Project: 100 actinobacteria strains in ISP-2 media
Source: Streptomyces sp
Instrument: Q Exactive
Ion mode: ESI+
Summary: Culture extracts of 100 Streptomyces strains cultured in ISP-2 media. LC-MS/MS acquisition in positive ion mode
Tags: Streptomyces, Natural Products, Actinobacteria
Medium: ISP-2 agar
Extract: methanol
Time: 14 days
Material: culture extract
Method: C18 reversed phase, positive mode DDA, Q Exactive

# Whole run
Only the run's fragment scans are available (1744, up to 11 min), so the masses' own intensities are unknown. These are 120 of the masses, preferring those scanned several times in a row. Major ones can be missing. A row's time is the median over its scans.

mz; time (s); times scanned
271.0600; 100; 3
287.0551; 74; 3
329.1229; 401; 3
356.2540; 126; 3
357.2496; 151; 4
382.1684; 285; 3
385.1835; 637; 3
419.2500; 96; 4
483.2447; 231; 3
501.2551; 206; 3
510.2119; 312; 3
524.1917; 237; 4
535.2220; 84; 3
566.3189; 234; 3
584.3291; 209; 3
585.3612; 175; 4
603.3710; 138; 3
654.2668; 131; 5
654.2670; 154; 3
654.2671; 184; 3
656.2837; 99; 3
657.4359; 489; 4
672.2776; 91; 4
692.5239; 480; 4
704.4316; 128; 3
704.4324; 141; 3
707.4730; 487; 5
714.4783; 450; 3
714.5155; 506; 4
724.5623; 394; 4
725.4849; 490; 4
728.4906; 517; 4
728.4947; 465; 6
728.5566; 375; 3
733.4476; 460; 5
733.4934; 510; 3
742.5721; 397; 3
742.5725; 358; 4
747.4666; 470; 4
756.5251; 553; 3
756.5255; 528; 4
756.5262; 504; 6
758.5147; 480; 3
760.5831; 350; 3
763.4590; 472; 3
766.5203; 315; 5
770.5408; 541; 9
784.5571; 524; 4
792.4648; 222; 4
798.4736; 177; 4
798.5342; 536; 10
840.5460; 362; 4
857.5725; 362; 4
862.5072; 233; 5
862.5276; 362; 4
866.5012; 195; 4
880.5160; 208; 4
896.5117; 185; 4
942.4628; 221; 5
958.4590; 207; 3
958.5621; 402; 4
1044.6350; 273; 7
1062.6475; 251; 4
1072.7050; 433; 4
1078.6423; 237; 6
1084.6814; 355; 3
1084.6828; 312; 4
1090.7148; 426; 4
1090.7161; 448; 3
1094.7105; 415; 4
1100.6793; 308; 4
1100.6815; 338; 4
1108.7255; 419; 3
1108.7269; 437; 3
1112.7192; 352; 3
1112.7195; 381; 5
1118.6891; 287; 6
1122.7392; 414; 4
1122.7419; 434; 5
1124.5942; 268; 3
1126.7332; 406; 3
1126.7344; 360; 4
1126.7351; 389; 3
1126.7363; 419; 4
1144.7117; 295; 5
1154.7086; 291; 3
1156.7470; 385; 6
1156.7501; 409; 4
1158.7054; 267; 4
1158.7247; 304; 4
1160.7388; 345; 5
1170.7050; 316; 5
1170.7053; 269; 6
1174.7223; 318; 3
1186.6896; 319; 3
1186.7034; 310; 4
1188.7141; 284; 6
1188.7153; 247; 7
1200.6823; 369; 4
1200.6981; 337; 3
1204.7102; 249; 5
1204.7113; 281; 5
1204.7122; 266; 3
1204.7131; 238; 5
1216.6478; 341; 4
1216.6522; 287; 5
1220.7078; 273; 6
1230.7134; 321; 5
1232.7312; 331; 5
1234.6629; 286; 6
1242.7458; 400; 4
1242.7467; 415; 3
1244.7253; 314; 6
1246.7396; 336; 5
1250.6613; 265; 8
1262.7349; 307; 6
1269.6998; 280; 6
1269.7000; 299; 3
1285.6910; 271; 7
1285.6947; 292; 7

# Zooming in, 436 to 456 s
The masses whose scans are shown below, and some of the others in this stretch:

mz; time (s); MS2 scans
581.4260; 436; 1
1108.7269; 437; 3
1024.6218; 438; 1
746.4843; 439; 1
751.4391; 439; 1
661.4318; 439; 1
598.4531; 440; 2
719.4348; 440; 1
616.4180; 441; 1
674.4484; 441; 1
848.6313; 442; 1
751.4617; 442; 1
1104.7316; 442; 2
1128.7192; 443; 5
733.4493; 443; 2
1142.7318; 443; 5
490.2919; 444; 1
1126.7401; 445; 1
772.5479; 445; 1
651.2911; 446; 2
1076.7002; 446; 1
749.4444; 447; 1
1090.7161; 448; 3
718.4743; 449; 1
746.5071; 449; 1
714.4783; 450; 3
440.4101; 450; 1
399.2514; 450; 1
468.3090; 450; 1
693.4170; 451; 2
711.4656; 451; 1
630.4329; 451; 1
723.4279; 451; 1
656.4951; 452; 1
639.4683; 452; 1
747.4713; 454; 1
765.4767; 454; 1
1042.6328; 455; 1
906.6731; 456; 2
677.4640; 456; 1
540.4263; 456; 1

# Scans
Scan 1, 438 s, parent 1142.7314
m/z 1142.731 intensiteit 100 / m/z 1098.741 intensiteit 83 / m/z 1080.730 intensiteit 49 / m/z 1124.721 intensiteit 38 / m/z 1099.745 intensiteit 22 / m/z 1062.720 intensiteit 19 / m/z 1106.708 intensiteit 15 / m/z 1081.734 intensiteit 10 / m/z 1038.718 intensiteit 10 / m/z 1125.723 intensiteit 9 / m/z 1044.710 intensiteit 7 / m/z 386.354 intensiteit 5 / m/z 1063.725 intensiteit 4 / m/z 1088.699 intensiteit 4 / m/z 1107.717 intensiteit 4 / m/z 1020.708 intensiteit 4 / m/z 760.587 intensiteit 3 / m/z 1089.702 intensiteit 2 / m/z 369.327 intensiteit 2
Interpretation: Tentatively Niphimycin, CNC(=N)NCCCC=CCCCC(C)CC(C)C1OC(=O)C(C)C(O)C=CC(C)C(O)CC(O)C(C)C(O)CCC(C)C(O)CC2(O)OC(CC(OC(=O)CC(=O)O)CC(O)CC(O)C(C)C(O)C=CC=CC1C)CC(O)C2O or a related isomer (C59H103N3O18, [M+H]+). (p = 0.52). Likely class: Macrolides and analogues.
Ranked candidates for C59H103N3O18 [M+H]+: Niphimycin, CNC(=N)NCCCC=CCCCC(C)CC(C)C1OC(=O)C(C)C(O)C=CC(C)C(O)CC(O)C(C)C(O)CCC(C)C(O)CC2(O)OC(CC(OC(=O)CC(=O)O)CC(O)CC(O)C(C)C(O)C=CC=CC1C)CC(O)C2O (0.25) | Scopafungin, CC(CCCC=CCCCN(C)C(=N)N)CC(C)C1OC(=O)C(C)C(O)C=CC(C)C(O)C(C)C(O)C(C)C(O)CCCC(O)CC2(O)OC(CC(OC(=O)CC(=O)O)CC(O)CC(O)C(C)C(O)C=CC=CC1C)CC(O)C2O (0.21) | niphimycin C, CN=C(N)NCCCC=CCCCC(C)CC(C)C1OC(=O)C(C)C(O)C=CC(C)C(O)CC(O)C(C)C(O)CCC(C)C(O)CC2(O)OC(CC(O)CC(OC(=O)CC(=O)O)CC(O)C(C)C(O)C=CC=CC1C)CC(O)C2O (0.11) | none of these (0.43)
Fragment ions: 1142.731 = C59H104N3O18+ (precursor) | 1124.721 = C59H102N3O17+ | 1106.708 = C59H100N3O16+ | 1098.741 = C58H104N3O16+ | 1088.699 = C59H98N3O15+ | 1080.730 = C58H102N3O15+ | 1062.720 = C58H100N3O14+ | 1044.710 = C58H98N3O13+ | 1038.718 = C56H100N3O14+ | 1020.708 = C56H98N3O13+

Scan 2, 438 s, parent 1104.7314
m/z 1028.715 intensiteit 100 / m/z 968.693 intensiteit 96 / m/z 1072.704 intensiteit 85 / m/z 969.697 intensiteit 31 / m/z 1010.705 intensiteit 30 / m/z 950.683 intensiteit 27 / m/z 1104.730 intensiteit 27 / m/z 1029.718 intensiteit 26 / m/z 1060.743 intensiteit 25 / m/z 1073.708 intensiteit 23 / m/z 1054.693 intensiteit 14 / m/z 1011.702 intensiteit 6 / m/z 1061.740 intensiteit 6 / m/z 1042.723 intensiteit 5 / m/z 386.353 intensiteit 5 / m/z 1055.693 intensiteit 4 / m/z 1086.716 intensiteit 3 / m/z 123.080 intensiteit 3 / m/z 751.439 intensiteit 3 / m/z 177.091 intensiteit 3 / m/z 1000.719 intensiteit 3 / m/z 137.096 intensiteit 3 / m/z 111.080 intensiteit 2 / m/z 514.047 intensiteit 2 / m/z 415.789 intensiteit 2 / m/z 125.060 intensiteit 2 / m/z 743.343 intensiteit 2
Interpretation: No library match. Formula: undetermined. Losses from the precursor: CH4O to 1072.704, CO2 to 1060.743.

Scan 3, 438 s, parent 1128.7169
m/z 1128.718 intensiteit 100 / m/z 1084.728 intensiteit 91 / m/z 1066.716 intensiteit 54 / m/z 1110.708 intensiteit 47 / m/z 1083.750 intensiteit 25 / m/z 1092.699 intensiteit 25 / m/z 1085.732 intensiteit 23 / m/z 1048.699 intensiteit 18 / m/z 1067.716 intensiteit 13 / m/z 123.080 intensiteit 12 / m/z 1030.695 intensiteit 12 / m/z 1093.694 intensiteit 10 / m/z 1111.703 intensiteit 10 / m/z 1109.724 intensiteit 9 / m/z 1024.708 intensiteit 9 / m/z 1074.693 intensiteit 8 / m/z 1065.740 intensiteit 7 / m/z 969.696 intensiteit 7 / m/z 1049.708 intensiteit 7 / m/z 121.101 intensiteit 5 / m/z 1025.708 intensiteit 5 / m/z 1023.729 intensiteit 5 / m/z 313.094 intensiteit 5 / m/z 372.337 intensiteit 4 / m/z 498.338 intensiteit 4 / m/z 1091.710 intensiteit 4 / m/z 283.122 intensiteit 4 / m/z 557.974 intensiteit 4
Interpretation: Likely formula C58H101N3O18 ([M+H]+, ion C58H102N3O18+). (p = 0.83).
Fragment ions: 1128.718 = C58H102N3O18+ (precursor) | 1110.708 = C58H100N3O17+ | 1084.728 = C57H102N3O16+ | 1074.693 = C56H100NO18+ | 1066.716 = C57H100N3O15+ | 1048.699 = C54H100N2O17+• | 1030.695 = C57H96N3O13+ | 1024.708 = C55H98N3O14+ | 372.337 = C24H42N3+ | 283.122 = C20H15N2+ | 123.080 = C8H11O+ | 121.101 = C9H13+

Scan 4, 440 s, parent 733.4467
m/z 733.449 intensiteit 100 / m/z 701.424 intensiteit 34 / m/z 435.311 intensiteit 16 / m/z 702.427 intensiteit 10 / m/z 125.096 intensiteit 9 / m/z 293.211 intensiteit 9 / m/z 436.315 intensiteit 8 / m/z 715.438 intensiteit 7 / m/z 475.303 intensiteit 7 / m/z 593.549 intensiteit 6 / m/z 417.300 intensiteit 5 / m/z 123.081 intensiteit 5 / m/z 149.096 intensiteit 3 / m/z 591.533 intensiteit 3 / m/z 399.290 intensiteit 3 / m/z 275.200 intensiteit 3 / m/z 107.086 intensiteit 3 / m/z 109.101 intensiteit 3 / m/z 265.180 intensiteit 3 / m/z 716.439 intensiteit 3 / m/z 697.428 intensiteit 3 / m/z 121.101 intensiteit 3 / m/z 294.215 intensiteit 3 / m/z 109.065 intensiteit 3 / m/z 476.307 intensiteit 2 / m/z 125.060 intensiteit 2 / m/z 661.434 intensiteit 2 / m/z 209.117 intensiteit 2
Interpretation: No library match. Formula candidates: C36H65N2O13+ 0.20. Losses from the precursor: H2O to 715.438. Small ions: 149.096 C10H13O+, 125.096 C8H13O+, 125.060 C7H9O2+, 123.081 C8H11O+, 121.101 C9H13+, 109.101 C8H13+, 109.065 C7H9O+, 107.086 C8H11+.

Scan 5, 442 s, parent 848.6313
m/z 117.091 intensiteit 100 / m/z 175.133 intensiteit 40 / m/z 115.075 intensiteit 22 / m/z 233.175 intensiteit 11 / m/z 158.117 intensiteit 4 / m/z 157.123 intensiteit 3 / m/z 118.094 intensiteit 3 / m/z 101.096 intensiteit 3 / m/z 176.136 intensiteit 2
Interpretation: Likely CC(O)COC(C)COC(C)COC(C)COC(C)COC(C)COC(C)COC(C)COC(C)COC(C)COC(C)COC(C)COC(C)COC(C)CO (C42H86O15, [M+NH4]+). (p = 0.78). Likely class: Organooxygen compounds.
Ranked candidates for C42H86O15 [M+NH4]+: CC(O)COC(C)COC(C)COC(C)COC(C)COC(C)COC(C)COC(C)COC(C)COC(C)COC(C)COC(C)COC(C)COC(C)CO (0.78) | none of these (0.22)
Fragment ions: 233.175 = C12H25O4+ | 175.133 = C9H19O3+ | 117.091 = C6H13O2+ | 115.075 = C6H11O2+

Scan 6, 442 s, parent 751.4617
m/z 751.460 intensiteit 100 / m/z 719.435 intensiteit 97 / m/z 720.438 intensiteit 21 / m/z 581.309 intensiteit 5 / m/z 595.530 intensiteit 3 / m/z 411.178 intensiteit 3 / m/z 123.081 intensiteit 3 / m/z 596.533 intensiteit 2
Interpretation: Best ion formula, uncertain: C41H67O12+. Another ion of the same compound would help confirm this. (p = 0.54).
Fragment ions: 751.460 = C41H67O12+ (precursor) | 719.435 = C40H63O11+

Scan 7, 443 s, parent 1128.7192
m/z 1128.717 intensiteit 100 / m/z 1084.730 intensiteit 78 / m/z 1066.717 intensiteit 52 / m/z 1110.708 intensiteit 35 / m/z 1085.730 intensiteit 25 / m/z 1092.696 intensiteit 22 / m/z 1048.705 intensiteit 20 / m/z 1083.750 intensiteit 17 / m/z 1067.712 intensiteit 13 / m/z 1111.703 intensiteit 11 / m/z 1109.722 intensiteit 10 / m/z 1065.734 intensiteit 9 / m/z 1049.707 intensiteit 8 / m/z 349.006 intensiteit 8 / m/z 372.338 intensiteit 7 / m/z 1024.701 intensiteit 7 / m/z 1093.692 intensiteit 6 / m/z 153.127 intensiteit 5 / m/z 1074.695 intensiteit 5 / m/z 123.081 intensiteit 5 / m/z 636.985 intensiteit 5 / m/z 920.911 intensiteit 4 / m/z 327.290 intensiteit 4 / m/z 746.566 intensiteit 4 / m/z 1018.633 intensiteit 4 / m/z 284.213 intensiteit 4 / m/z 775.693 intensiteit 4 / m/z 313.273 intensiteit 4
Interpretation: Likely formula C58H101N3O18 ([M+H]+, ion C58H102N3O18+).

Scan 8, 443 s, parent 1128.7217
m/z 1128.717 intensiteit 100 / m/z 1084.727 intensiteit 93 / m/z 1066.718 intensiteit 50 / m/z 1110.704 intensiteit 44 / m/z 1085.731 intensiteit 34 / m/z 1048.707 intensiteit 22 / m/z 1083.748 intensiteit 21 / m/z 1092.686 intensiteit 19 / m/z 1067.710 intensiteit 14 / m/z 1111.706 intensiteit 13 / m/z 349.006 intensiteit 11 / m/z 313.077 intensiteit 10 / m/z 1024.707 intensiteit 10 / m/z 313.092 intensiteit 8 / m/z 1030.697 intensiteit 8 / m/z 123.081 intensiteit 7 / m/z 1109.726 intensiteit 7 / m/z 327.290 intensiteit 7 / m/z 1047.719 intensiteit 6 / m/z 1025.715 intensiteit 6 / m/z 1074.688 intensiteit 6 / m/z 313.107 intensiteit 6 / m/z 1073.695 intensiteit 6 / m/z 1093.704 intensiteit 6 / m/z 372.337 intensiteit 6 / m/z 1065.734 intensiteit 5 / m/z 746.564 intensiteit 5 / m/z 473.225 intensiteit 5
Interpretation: Likely formula C58H101N3O18 ([M+H]+, ion C58H102N3O18+). (p = 0.83).
Fragment ions: 1128.717 = C58H102N3O18+ (precursor) | 1110.704 = C58H100N3O17+ | 1084.727 = C57H102N3O16+ | 1073.695 = C57H101O18+ | 1066.718 = C57H100N3O15+ | 1048.707 = C57H98N3O14+ | 1025.715 = C57H101O15+ | 1024.707 = C55H98N3O14+ | 473.225 = C37H29+ | 372.337 = C24H42N3+ | 327.290 = C20H39O3+ | 313.107 = C18H17O5+ | 313.092 = C14H17O8+ | 123.081 = C8H11O+

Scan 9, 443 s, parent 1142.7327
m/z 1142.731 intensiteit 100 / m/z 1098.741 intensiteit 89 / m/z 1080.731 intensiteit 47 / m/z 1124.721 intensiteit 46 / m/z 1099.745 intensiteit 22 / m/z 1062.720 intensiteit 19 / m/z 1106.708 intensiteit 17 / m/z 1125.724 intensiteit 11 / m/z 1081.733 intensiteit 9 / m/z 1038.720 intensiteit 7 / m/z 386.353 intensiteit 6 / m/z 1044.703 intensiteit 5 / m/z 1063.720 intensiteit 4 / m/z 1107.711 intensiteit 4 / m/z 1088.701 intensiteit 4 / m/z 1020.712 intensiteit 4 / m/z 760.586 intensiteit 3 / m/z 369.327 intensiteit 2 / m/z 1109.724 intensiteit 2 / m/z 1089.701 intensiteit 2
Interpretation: Tentatively Niphimycin, CNC(=N)NCCCC=CCCCC(C)CC(C)C1OC(=O)C(C)C(O)C=CC(C)C(O)CC(O)C(C)C(O)CCC(C)C(O)CC2(O)OC(CC(OC(=O)CC(=O)O)CC(O)CC(O)C(C)C(O)C=CC=CC1C)CC(O)C2O or a related isomer (C59H103N3O18, [M+H]+). (p = 0.52). Likely class: Macrolides and analogues.
Ranked candidates for C59H103N3O18 [M+H]+: Niphimycin, CNC(=N)NCCCC=CCCCC(C)CC(C)C1OC(=O)C(C)C(O)C=CC(C)C(O)CC(O)C(C)C(O)CCC(C)C(O)CC2(O)OC(CC(OC(=O)CC(=O)O)CC(O)CC(O)C(C)C(O)C=CC=CC1C)CC(O)C2O (0.25) | Scopafungin, CC(CCCC=CCCCN(C)C(=N)N)CC(C)C1OC(=O)C(C)C(O)C=CC(C)C(O)C(C)C(O)C(C)C(O)CCCC(O)CC2(O)OC(CC(OC(=O)CC(=O)O)CC(O)CC(O)C(C)C(O)C=CC=CC1C)CC(O)C2O (0.21) | niphimycin C, CN=C(N)NCCCC=CCCCC(C)CC(C)C1OC(=O)C(C)C(O)C=CC(C)C(O)CC(O)C(C)C(O)CCC(C)C(O)CC2(O)OC(CC(O)CC(OC(=O)CC(=O)O)CC(O)C(C)C(O)C=CC=CC1C)CC(O)C2O (0.11) | none of these (0.43)
Fragment ions: 1142.731 = C59H104N3O18+ (precursor) | 1124.721 = C59H102N3O17+ | 1106.708 = C59H100N3O16+ | 1098.741 = C58H104N3O16+ | 1088.701 = C59H98N3O15+ | 1080.731 = C58H102N3O15+ | 1062.720 = C58H100N3O14+ | 1038.720 = C56H100N3O14+ | 386.353 = C25H44N3+

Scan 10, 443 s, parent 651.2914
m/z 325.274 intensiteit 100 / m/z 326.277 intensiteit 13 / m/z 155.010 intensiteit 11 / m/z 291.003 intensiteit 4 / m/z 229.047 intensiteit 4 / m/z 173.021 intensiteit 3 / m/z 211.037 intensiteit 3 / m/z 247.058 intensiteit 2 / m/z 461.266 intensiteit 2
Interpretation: Best ion formula, uncertain: C26H53O14P2+. (p = 0.62).
Ranked candidates for C26H52O14P2 [M+H]+: CCCCCCCC=CCCCCCCCC(=O)OCC(O)COP(=O)(O)OCC(O)COP(=O)(O)OCC(O)CO (in silico) (0.15) | none of these (0.85)
Fragment ions: 325.274 = C20H37O3+ | 291.003 = C6H13O9P2+ | 155.010 = C3H8O5P+

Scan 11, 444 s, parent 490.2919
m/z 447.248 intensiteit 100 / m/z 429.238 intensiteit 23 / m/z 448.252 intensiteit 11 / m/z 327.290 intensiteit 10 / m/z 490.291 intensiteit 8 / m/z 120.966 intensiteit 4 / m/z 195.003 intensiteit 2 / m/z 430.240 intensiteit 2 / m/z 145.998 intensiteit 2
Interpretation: Tentatively the lipid LPE 17:0 (C22H46NO7P, [M+Na]+). (p = 0.95).
Fragment ions: 490.291 = C22H46NNaO7P+ (precursor) | 447.248 = C20H41NaO7P+ | 429.238 = C20H39NaO6P+ | 327.290 = C20H39O3+

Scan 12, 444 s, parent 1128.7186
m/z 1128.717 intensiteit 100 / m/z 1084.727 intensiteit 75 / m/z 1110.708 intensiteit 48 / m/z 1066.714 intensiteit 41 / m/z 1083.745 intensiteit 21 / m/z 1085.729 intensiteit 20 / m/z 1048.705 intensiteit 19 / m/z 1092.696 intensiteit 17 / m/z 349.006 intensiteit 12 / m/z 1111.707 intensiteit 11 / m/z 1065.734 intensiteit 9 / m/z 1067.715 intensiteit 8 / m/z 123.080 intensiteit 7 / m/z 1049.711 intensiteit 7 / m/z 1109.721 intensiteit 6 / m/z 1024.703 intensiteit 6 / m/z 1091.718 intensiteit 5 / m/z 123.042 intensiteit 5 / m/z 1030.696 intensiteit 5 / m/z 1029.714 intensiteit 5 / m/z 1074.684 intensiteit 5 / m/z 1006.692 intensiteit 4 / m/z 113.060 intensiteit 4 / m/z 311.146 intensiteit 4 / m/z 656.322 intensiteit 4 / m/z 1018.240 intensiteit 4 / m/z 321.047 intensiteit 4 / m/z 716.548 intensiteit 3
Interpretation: Likely formula C58H101N3O18 ([M+H]+, ion C58H102N3O18+). (p = 0.83).
Fragment ions: 1128.717 = C58H102N3O18+ (precursor) | 1110.708 = C58H100N3O17+ | 1092.696 = C58H98N3O16+ | 1084.727 = C57H102N3O16+ | 1074.684 = C58H96N3O15+ | 1066.714 = C57H100N3O15+ | 1048.705 = C57H98N3O14+ | 1024.703 = C55H98N3O14+ | 1006.692 = C55H96N3O13+ | 716.548 = C43H74NO7+ | 656.322 = C27H50N3O15+ | 311.146 = C11H23N2O8+ | 123.080 = C8H11O+ | 113.060 = C6H9O2+

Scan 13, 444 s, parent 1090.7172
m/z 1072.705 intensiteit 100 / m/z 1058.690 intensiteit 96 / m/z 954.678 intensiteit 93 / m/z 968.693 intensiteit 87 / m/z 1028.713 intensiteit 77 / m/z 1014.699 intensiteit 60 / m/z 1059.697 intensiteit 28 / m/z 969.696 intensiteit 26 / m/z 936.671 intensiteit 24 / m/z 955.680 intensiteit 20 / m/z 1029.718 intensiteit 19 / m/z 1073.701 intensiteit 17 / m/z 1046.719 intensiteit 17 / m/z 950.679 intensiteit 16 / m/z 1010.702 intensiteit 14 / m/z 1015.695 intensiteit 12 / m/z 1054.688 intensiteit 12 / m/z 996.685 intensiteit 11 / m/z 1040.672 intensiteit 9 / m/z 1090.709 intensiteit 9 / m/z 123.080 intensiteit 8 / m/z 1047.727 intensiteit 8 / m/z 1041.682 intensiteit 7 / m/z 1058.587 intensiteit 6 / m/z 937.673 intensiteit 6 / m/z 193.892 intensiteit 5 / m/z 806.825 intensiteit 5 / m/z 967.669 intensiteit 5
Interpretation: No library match. Formula: undetermined. Losses from the precursor: H2O to 1072.705, CH4O to 1058.690. Small ions: 123.080 C8H11O+.

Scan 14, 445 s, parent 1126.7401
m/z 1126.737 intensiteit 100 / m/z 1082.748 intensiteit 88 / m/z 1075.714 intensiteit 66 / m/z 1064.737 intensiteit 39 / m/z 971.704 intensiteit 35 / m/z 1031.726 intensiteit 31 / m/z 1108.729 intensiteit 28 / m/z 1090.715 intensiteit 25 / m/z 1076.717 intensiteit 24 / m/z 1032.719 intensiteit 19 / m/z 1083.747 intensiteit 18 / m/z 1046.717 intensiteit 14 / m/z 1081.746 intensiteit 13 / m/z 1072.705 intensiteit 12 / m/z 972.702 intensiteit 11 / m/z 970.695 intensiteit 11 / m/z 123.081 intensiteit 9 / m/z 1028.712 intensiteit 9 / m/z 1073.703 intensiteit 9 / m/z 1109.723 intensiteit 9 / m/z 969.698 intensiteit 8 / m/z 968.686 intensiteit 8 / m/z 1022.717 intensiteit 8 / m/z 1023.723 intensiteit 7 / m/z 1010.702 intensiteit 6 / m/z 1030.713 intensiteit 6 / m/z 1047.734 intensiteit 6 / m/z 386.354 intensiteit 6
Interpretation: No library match. Formula: undetermined. Losses from the precursor: H2O to 1108.729. Small ions: 123.081 C8H11O+.

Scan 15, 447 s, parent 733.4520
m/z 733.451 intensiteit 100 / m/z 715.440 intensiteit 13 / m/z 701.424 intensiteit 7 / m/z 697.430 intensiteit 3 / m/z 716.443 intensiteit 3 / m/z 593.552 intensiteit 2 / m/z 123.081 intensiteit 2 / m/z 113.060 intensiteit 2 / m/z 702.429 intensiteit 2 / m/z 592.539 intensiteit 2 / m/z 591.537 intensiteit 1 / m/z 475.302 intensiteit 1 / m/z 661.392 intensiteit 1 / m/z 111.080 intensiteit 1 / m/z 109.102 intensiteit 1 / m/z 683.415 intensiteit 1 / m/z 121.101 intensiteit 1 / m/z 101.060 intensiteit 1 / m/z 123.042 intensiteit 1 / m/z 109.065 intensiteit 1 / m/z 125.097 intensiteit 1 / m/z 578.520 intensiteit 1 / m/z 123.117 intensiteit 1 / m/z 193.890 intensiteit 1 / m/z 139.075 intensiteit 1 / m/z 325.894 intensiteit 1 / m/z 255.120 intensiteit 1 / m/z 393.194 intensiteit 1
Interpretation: Likely formula C41H64O11 ([M+H]+, ion C41H65O11+). (p = 0.75).
Fragment ions: 733.451 = C41H65O11+ (precursor) | 715.440 = C41H63O10+ | 701.424 = C40H61O10+ | 697.430 = C41H61O9+ | 683.415 = C40H59O9+ | 139.075 = C8H11O2+ | 125.097 = C8H13O+ | 123.117 = C9H15+ | 123.081 = C8H11O+ | 121.101 = C9H13+ | 113.060 = C6H9O2+ | 111.080 = C7H11O+ | 109.102 = C8H13+ | 109.065 = C7H9O+ | 101.060 = C5H9O2+

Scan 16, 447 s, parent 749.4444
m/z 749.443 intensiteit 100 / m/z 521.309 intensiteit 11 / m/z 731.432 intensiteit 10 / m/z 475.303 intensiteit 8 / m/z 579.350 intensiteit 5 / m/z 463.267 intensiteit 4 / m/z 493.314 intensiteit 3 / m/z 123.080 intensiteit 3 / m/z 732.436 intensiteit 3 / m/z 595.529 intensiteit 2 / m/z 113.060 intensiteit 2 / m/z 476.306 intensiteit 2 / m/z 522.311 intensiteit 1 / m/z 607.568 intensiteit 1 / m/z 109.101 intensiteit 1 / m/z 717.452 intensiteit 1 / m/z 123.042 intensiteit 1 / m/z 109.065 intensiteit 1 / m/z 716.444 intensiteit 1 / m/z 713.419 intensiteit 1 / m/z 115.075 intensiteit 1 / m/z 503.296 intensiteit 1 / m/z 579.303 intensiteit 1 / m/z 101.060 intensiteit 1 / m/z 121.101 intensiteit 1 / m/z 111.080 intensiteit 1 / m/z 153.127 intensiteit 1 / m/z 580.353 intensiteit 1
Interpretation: Best ion formula, uncertain: C39H66NaO12+. (p = 0.64).
Ranked candidates for C39H66O12 [M+Na]+: CC(=CC(C)C(=O)O)CCC(O)CC1OC2(OC(C)(C3CCC(C)(C4OC(C5OC(O)(CO)C(C)CC5C)CC4C)O3)CC2C)C(C)C(O)C1O (in silico) (0.08) | CC1CC(C)C(O)(CO)OC1C1CC(C)C(C2(C)CCC(C3(C)CC(C)C4(OC(CC(O)CCC5(C)OC5C(C)C(=O)O)CC(O)C4C)O3)O2)O1 (in silico) (0.04) | none of these (0.88)
Fragment ions: 749.443 = C39H66NaO12+ (precursor) | 731.432 = C39H64NaO11+ | 579.350 = C30H52NaO9+ | 521.309 = C27H46NaO8+ | 503.296 = C27H44NaO7+ | 475.303 = C26H44NaO6+ | 463.267 = C24H40NaO7+ | 153.127 = C10H17O+ | 123.080 = C8H11O+ | 123.042 = C5H8NaO2+ | 121.101 = C9H13+ | 115.075 = C6H11O2+ | 113.060 = C6H9O2+ | 111.080 = C7H11O+ | 109.101 = C8H13+ | 109.065 = C7H9O+ | 101.060 = C5H9O2+

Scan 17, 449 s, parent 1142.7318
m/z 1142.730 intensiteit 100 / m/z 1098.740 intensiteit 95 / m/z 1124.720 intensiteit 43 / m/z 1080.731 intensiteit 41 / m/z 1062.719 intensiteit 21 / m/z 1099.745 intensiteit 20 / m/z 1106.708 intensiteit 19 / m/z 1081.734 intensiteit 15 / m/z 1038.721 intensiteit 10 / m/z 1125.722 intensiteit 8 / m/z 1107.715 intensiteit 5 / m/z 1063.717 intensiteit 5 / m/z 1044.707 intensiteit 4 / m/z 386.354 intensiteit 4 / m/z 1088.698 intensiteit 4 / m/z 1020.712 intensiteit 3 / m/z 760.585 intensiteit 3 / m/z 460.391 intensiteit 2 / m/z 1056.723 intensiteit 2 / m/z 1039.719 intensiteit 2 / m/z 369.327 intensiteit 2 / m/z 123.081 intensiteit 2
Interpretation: Tentatively Niphimycin, CNC(=N)NCCCC=CCCCC(C)CC(C)C1OC(=O)C(C)C(O)C=CC(C)C(O)CC(O)C(C)C(O)CCC(C)C(O)CC2(O)OC(CC(OC(=O)CC(=O)O)CC(O)CC(O)C(C)C(O)C=CC=CC1C)CC(O)C2O or a related isomer (C59H103N3O18, [M+H]+). (p = 0.52). Likely class: Macrolides and analogues.
Ranked candidates for C59H103N3O18 [M+H]+: Niphimycin, CNC(=N)NCCCC=CCCCC(C)CC(C)C1OC(=O)C(C)C(O)C=CC(C)C(O)CC(O)C(C)C(O)CCC(C)C(O)CC2(O)OC(CC(OC(=O)CC(=O)O)CC(O)CC(O)C(C)C(O)C=CC=CC1C)CC(O)C2O (0.25) | Scopafungin, CC(CCCC=CCCCN(C)C(=N)N)CC(C)C1OC(=O)C(C)C(O)C=CC(C)C(O)C(C)C(O)C(C)C(O)CCCC(O)CC2(O)OC(CC(OC(=O)CC(=O)O)CC(O)CC(O)C(C)C(O)C=CC=CC1C)CC(O)C2O (0.21) | niphimycin C, CN=C(N)NCCCC=CCCCC(C)CC(C)C1OC(=O)C(C)C(O)C=CC(C)C(O)CC(O)C(C)C(O)CCC(C)C(O)CC2(O)OC(CC(O)CC(OC(=O)CC(=O)O)CC(O)C(C)C(O)C=CC=CC1C)CC(O)C2O (0.11) | none of these (0.43)
Fragment ions: 1142.730 = C59H104N3O18+ (precursor) | 1124.720 = C59H102N3O17+ | 1106.708 = C59H100N3O16+ | 1098.740 = C58H104N3O16+ | 1080.731 = C58H102N3O15+ | 1062.719 = C58H100N3O14+ | 1038.721 = C56H100N3O14+

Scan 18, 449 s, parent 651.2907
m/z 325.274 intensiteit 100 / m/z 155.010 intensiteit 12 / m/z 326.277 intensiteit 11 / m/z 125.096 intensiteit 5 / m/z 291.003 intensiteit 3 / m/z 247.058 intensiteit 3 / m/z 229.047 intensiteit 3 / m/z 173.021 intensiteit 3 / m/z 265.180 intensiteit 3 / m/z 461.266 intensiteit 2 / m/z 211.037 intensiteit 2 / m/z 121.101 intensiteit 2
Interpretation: Best ion formula, uncertain: C26H53O14P2+. (p = 0.62).
Ranked candidates for C26H52O14P2 [M+H]+: CCCCCCCC=CCCCCCCCC(=O)OCC(O)COP(=O)(O)OCC(O)COP(=O)(O)OCC(O)CO (in silico) (0.15) | none of these (0.85)
Fragment ions: 325.274 = C20H37O3+ | 155.010 = C3H8O5P+ | 125.096 = C8H13O+

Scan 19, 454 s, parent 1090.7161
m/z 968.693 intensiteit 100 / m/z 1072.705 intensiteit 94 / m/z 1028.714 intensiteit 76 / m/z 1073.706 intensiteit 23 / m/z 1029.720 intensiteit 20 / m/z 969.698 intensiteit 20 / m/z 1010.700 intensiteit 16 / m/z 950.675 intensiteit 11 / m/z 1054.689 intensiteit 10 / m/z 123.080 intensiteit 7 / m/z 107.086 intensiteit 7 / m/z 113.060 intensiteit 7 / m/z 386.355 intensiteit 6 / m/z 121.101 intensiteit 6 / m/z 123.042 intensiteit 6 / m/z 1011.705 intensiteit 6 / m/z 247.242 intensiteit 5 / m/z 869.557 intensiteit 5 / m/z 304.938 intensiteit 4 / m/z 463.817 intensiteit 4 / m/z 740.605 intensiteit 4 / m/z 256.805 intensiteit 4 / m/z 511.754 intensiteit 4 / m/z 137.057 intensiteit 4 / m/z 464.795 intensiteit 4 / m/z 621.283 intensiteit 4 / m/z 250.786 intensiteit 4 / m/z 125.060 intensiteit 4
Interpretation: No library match. Formula: undetermined. Losses from the precursor: H2O to 1072.705. Small ions: 123.080 C8H11O+, 121.101 C9H13+, 113.060 C6H9O2+, 107.086 C8H11+.

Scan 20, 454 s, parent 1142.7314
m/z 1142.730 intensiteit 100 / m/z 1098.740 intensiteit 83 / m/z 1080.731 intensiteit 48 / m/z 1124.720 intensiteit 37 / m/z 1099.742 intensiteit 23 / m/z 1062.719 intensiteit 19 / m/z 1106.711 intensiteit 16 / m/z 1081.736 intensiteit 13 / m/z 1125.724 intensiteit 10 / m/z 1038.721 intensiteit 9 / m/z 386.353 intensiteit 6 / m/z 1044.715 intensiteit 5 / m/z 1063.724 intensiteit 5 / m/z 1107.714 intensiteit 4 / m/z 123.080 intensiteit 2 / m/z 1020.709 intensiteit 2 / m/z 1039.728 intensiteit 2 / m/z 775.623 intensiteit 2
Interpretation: Tentatively Niphimycin, CNC(=N)NCCCC=CCCCC(C)CC(C)C1OC(=O)C(C)C(O)C=CC(C)C(O)CC(O)C(C)C(O)CCC(C)C(O)CC2(O)OC(CC(OC(=O)CC(=O)O)CC(O)CC(O)C(C)C(O)C=CC=CC1C)CC(O)C2O or a related isomer (C59H103N3O18, [M+H]+). (p = 0.52). Likely class: Macrolides and analogues.
Ranked candidates for C59H103N3O18 [M+H]+: Niphimycin, CNC(=N)NCCCC=CCCCC(C)CC(C)C1OC(=O)C(C)C(O)C=CC(C)C(O)CC(O)C(C)C(O)CCC(C)C(O)CC2(O)OC(CC(OC(=O)CC(=O)O)CC(O)CC(O)C(C)C(O)C=CC=CC1C)CC(O)C2O (0.25) | Scopafungin, CC(CCCC=CCCCN(C)C(=N)N)CC(C)C1OC(=O)C(C)C(O)C=CC(C)C(O)C(C)C(O)C(C)C(O)CCCC(O)CC2(O)OC(CC(OC(=O)CC(=O)O)CC(O)CC(O)C(C)C(O)C=CC=CC1C)CC(O)C2O (0.21) | niphimycin C, CN=C(N)NCCCC=CCCCC(C)CC(C)C1OC(=O)C(C)C(O)C=CC(C)C(O)CC(O)C(C)C(O)CCC(C)C(O)CC2(O)OC(CC(O)CC(OC(=O)CC(=O)O)CC(O)C(C)C(O)C=CC=CC1C)CC(O)C2O (0.11) | none of these (0.43)
Fragment ions: 1142.730 = C59H104N3O18+ (precursor) | 1124.720 = C59H102N3O17+ | 1106.711 = C59H100N3O16+ | 1098.740 = C58H104N3O16+ | 1080.731 = C58H102N3O15+ | 1062.719 = C58H100N3O14+ | 1038.721 = C56H100N3O14+ | 386.353 = C25H44N3+

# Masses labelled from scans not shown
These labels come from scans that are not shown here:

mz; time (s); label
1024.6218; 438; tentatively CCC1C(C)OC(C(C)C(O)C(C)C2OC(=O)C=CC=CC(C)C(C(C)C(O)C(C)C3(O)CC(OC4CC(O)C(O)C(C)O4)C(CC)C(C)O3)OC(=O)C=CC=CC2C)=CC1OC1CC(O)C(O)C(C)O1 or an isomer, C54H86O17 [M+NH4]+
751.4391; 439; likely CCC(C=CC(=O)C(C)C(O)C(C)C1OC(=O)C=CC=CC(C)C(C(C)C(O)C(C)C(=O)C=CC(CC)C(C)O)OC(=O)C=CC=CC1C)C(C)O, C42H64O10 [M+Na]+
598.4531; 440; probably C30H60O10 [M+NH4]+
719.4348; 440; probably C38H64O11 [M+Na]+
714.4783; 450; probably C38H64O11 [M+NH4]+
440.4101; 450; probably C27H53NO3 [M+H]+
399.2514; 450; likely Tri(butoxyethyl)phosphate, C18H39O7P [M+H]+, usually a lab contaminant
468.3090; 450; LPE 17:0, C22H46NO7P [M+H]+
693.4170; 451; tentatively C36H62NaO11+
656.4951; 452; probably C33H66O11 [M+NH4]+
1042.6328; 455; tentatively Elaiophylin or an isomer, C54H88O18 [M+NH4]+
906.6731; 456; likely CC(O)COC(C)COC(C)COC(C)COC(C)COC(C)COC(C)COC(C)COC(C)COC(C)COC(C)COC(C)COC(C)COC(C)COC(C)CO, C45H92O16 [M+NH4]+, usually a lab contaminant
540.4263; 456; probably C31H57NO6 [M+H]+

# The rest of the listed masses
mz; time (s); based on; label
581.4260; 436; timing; probably [M+H]+ of the molecule that gives 598.4531 (C30H60O10)
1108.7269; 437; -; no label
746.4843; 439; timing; probably [M+NH4]+ of the molecule that gives 751.4391 (C42H64O10)
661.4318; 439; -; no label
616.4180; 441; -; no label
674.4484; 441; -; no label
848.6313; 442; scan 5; likely CC(O)COC(C)COC(C)COC(C)COC(C)COC(C)COC(C)COC(C)COC(C)COC(C)COC(C)COC(C)COC(C)COC(C)CO, C42H86O15 [M+NH4]+, usually a lab contaminant
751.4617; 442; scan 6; tentatively C41H67O12+
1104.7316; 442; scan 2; no label
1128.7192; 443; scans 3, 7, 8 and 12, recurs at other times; probably C58H101N3O18 [M+H]+ (perhaps background, or a peak's tail)
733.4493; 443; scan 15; probably C41H64O11 [M+H]+
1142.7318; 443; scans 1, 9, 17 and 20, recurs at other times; tentatively Niphimycin or an isomer, C59H103N3O18 [M+H]+ (perhaps background, or a peak's tail)
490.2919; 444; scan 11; tentatively LPE 17:0, C22H46NO7P [M+Na]+
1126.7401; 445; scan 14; no label
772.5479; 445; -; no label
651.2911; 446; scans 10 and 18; tentatively C26H53O14P2+
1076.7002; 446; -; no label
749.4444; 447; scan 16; tentatively C39H66NaO12+
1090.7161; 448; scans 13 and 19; no label
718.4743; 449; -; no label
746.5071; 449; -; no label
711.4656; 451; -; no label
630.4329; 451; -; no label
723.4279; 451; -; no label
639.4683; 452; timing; probably [M+H]+ of the molecule that gives 656.4951 (C33H66O11)
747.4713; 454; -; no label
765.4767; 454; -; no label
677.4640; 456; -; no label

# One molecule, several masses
- At 439 s, 2 masses probably come from one molecule, likely CCC(C=CC(=O)C(C)C(O)C(C)C1OC(=O)C=CC=CC(C)C(C(C)C(O)C(C)C(=O)C=CC(CC)C(C)O)OC(=O)C=CC=CC1C)C(C)O (C42H64O10): 751.4391 [M+Na]+ and 746.4843 [M+NH4]+.
- At 440 s, 2 masses probably come from one molecule, C30H60O10: 598.4531 [M+NH4]+ and 581.4260 [M+H]+.
- At 452 s, 2 masses probably come from one molecule, C33H66O11: 656.4951 [M+NH4]+ and 639.4683 [M+H]+.